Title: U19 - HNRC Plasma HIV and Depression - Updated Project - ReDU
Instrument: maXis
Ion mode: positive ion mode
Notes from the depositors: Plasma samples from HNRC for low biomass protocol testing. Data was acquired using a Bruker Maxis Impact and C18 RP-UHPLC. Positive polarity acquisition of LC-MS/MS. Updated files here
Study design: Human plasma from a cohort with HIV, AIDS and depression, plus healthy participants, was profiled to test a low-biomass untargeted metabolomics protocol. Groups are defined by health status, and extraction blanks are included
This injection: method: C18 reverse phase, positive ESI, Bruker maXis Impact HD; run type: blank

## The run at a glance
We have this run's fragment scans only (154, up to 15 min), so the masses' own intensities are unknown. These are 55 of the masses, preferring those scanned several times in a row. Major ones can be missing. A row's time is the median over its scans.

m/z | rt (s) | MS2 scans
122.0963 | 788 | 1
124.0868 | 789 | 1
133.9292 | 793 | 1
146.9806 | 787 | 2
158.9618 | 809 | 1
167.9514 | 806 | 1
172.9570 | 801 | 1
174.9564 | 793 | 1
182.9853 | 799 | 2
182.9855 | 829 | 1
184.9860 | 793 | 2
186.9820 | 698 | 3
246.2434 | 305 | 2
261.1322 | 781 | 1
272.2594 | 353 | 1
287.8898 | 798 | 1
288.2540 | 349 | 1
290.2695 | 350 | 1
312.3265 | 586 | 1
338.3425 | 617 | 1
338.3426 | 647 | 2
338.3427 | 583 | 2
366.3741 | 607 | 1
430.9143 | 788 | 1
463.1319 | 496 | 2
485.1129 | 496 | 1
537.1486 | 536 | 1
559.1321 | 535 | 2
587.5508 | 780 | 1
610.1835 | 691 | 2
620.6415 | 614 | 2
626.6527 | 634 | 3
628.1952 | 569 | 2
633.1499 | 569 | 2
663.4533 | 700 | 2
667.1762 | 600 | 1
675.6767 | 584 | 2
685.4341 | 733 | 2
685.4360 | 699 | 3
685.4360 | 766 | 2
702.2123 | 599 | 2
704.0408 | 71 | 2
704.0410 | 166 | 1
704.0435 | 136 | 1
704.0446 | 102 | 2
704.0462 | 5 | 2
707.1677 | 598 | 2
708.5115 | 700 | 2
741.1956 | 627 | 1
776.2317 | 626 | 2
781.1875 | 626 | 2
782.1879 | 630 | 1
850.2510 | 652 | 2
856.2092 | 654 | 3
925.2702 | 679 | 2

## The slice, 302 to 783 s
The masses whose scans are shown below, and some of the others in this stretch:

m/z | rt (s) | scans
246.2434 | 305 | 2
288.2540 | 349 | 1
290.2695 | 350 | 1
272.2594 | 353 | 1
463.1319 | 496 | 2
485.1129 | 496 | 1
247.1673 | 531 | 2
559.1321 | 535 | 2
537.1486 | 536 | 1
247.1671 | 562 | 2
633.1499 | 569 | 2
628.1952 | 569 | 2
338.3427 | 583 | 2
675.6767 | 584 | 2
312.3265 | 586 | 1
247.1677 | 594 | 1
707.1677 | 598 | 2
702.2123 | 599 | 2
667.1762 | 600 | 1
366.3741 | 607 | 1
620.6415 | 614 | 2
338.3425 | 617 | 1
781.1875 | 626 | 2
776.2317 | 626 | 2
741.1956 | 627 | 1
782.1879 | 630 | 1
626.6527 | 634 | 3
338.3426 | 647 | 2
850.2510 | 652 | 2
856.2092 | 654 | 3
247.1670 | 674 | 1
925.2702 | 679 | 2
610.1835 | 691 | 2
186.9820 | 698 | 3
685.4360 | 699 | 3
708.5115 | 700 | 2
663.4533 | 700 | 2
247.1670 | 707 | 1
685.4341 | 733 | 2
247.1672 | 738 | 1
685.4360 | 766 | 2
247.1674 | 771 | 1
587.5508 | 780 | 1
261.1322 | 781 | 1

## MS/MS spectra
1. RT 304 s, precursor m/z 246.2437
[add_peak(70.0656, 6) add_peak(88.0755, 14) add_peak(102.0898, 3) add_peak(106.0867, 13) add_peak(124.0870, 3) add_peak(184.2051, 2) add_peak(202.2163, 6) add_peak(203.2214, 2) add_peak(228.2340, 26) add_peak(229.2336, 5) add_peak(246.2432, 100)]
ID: Precursor loses H2O to 228.2340. Composition C14H32NO2+; not identified further. (p = 1.00)

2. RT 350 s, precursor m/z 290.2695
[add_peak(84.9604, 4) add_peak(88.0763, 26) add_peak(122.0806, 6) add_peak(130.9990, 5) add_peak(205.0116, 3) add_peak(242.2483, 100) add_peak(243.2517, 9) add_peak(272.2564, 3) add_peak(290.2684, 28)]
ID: Likely formula C16H35NO3 ([M+H]+, ion C16H36NO3+). (p = 0.81).
Structure candidates for C16H35NO3 [M+H]+, most likely first: N,N-bis(2-hydroxyethyl)dodecan-1-amine oxide, CCCCCCCCCCCC[N+]([O-])(CCO)CCO: 46%; other: 54%

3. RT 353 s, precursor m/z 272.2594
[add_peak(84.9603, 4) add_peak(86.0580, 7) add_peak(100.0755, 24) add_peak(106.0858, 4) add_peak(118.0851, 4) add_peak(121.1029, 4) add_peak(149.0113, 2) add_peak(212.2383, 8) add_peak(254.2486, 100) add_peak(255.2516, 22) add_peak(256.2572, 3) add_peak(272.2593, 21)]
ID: Precursor loses H2O to 254.2486. Likely formula C16H33NO2 ([M+H]+, ion C16H34NO2+). (p = 0.80).
Structure candidates for C16H33NO2 [M+H]+, most likely first: CCCCCCCCCCCCN1CCOC(O)C1 (in silico): 11%; other: 89%

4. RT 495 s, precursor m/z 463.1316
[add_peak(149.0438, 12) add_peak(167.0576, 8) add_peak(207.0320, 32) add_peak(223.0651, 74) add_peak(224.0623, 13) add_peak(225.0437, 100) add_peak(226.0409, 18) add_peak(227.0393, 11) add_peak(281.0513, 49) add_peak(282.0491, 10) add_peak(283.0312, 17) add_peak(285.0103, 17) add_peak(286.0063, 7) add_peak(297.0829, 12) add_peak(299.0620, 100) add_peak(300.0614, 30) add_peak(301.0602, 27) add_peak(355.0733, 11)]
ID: No confident formula. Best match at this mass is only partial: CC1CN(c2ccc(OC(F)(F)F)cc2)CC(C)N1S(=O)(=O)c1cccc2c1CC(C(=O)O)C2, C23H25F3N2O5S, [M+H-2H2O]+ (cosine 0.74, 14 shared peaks).

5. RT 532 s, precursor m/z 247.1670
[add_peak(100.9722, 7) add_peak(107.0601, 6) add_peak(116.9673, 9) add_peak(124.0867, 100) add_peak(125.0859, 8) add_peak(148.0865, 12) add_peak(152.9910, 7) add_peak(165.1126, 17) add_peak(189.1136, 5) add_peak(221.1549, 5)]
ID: Ion formula probably C12H19N6+. (p = 0.74)

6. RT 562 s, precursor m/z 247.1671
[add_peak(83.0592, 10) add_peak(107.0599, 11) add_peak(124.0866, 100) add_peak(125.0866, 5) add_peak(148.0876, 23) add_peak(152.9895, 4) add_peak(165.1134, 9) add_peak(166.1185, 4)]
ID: Ion formula probably C12H19N6+. (p = 0.74)

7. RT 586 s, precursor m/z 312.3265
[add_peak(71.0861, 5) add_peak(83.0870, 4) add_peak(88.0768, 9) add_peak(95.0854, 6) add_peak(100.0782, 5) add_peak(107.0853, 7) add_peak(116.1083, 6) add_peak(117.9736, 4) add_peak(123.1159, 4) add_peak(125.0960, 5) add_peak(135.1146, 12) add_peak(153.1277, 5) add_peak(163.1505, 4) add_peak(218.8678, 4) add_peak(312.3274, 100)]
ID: Likely formula C20H41NO ([M+H]+, ion C20H42NO+). (p = 0.76).
Structure candidates for C20H41NO [M+H]+, most likely first: Icosanamide, CCCCCCCCCCCCCCCCCCCC(N)=O: 13%; other: 87%

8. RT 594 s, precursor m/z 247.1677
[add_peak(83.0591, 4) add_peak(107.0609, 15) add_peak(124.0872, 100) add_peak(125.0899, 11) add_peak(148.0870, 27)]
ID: Ion formula probably C12H19N6+. (p = 0.74)

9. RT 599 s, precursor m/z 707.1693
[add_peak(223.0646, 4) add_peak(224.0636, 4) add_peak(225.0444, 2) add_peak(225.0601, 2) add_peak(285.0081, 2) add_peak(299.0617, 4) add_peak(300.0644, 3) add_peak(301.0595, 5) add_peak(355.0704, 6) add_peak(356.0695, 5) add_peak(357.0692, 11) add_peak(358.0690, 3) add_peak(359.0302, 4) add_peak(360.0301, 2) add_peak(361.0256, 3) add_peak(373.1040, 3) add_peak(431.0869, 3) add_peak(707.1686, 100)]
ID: Likely siloxane background ion. This scan alone may not settle the call. (p = 0.93)

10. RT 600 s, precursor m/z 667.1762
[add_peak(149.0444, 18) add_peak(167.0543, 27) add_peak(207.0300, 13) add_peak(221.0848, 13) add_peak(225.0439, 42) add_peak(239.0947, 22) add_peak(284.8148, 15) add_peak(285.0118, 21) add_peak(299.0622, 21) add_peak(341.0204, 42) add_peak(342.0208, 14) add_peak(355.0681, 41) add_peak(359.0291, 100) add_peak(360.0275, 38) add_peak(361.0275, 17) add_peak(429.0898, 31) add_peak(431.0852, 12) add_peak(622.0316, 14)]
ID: Likely siloxane background ion. (p = 0.95)

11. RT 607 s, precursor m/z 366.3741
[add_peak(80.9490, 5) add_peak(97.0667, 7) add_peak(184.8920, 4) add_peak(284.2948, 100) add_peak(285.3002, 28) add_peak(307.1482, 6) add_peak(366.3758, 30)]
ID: Tentatively N-cyclohexyloctadecanamide, CCCCCCCCCCCCCCCCCC(=O)NC1CCCCC1 or a related isomer (C24H47NO, [M+H]+). (p = 0.65)

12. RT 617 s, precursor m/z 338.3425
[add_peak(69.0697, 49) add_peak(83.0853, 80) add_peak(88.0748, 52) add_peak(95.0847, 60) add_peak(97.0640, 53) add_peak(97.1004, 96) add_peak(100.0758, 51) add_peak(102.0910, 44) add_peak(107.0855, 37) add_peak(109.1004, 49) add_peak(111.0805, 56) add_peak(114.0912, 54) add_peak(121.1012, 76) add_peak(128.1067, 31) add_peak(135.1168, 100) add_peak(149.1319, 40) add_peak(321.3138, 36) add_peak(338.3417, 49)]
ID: Likely formula C22H43NO ([M+H]+, ion C22H44NO+). (p = 0.95) Class: Fatty Acyls.

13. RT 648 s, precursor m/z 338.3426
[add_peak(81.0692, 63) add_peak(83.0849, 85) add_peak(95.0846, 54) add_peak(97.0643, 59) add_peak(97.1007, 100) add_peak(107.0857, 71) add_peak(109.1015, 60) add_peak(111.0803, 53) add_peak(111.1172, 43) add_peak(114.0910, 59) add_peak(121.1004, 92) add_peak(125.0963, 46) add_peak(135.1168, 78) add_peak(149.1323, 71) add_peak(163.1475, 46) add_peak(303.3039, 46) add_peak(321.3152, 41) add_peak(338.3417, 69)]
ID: Precursor loses NH3 to 321.3152, H2O + NH3 to 303.3039. Likely formula C22H43NO ([M+H]+, ion C22H44NO+). (p = 0.96)

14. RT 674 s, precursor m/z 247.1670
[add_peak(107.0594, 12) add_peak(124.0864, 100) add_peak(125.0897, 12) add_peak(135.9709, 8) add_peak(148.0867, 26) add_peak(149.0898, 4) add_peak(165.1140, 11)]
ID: Ion formula probably C12H19N6+. (p = 0.74)

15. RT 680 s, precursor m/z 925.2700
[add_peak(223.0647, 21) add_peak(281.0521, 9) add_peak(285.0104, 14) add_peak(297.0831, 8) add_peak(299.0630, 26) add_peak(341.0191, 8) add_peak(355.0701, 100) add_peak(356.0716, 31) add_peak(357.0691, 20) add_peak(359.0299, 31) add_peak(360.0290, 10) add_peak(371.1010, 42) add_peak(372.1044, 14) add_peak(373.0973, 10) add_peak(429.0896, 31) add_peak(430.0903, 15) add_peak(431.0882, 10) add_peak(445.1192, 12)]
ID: Likely siloxane background ion. (p = 0.95)

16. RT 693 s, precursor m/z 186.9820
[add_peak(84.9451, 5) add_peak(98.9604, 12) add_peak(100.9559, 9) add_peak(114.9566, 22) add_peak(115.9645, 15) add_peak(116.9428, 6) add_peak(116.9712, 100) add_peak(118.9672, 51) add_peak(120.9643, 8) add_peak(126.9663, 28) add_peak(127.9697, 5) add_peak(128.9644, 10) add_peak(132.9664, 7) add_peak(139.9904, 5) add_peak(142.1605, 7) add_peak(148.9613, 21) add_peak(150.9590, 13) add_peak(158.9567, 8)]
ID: Likely inorganic or metal-containing ion. (p = 0.80)

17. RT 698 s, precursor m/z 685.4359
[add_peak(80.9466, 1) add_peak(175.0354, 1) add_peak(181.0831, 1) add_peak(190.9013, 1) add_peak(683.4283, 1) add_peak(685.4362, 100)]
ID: Composition C42H63NaO4P+; not identified further. Another ion of the same compound would help confirm this.

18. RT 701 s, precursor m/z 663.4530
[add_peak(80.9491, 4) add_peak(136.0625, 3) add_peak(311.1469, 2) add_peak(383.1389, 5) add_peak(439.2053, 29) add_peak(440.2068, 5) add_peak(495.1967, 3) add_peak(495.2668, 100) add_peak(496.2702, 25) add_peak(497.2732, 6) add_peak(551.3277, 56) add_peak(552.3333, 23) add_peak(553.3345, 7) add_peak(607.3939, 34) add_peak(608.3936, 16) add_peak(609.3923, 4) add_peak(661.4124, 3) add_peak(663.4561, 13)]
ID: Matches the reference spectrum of Tris(2,4-di-tert-butylphenyl)phosphate. Formula C42H63O4P, ion [M+H]+, structure CC(C)(C)c1ccc(OP(=O)(Oc2ccc(C(C)(C)C)cc2C(C)(C)C)Oc2ccc(C(C)(C)C)cc2C(C)(C)C)c(C(C)(C)C)c1. No standard was run, so an isomer is possible.

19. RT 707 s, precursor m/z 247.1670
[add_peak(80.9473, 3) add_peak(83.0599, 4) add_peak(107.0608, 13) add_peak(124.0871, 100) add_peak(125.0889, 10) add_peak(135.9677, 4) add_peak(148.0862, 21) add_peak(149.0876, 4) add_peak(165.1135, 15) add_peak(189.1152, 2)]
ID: Ion formula probably C12H19N6+. (p = 0.74)

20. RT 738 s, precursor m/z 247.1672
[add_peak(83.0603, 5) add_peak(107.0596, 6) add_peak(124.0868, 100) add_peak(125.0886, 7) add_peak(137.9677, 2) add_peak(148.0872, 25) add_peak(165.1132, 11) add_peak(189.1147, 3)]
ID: Ion formula probably C12H19N6+. (p = 0.74)

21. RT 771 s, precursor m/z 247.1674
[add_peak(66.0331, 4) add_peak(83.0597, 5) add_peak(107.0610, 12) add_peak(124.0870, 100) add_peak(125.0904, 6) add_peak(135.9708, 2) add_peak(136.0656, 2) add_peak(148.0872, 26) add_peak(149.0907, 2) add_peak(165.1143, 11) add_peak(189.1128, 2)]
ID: Ion formula probably C12H19N6+. (p = 0.74)

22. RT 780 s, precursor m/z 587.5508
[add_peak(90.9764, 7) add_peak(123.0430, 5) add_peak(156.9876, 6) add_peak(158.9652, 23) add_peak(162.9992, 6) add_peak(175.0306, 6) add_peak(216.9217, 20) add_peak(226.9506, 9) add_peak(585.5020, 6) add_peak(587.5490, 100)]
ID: Likely inorganic or metal-containing ion. (p = 0.80)

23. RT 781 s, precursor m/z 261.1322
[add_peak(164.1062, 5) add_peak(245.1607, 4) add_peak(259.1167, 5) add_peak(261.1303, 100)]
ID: Ion formula probably C11H18N4NaO2+.

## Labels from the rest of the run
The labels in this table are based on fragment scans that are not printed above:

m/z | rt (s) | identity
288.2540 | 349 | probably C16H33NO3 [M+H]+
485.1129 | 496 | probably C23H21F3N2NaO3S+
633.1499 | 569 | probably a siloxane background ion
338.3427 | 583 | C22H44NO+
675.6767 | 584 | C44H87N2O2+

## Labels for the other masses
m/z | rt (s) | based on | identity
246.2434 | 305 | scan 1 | C14H32NO2+
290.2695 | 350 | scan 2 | probably C16H35NO3 [M+H]+
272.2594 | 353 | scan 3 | probably C16H33NO2 [M+H]+
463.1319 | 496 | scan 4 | unknown
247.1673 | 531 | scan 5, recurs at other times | tentatively C12H19N6+ (perhaps background, or a peak's tail)
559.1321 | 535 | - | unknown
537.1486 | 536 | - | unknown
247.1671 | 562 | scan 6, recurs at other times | tentatively C12H19N6+ (perhaps background, or a peak's tail)
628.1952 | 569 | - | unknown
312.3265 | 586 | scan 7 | probably C20H41NO [M+H]+
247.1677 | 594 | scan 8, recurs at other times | tentatively C12H19N6+ (perhaps background, or a peak's tail)
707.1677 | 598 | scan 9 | probably a siloxane background ion
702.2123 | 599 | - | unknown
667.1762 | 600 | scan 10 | probably a siloxane background ion
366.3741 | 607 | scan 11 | tentatively N-cyclohexyloctadecanamide or an isomer, C24H47NO [M+H]+, usually a lab contaminant
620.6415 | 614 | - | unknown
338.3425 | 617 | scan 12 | probably C22H43NO [M+H]+
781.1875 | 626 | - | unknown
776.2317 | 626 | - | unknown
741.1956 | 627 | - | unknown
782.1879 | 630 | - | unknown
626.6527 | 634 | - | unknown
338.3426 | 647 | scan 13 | probably C22H43NO [M+H]+
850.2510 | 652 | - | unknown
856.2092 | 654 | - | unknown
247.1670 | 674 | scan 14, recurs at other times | tentatively C12H19N6+ (perhaps background, or a peak's tail)
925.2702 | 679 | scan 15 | probably a siloxane background ion
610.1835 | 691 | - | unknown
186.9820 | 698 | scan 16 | probably an inorganic or metal-containing ion
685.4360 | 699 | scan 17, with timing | probably [M+Na]+ of the molecule that gives 663.4533 (putatively Tris(2,4-di-tert-butylphenyl)phosphate), usually a lab contaminant
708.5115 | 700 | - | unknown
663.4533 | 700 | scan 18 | putatively Tris(2,4-di-tert-butylphenyl)phosphate, C42H63O4P [M+H]+, usually a lab contaminant
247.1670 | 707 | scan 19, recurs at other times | tentatively C12H19N6+ (perhaps background, or a peak's tail)
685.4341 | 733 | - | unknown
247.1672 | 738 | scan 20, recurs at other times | tentatively C12H19N6+ (perhaps background, or a peak's tail)
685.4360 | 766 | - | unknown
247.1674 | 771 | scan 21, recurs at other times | tentatively C12H19N6+ (perhaps background, or a peak's tail)
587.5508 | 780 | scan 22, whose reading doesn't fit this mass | unknown
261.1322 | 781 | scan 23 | tentatively C11H18N4NaO2+

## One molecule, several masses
- At 700 s, 2 masses probably come from one molecule, putatively Tris(2,4-di-tert-butylphenyl)phosphate (C42H63O4P), usually a lab contaminant: 663.4533 [M+H]+ and 685.4360 [M+Na]+.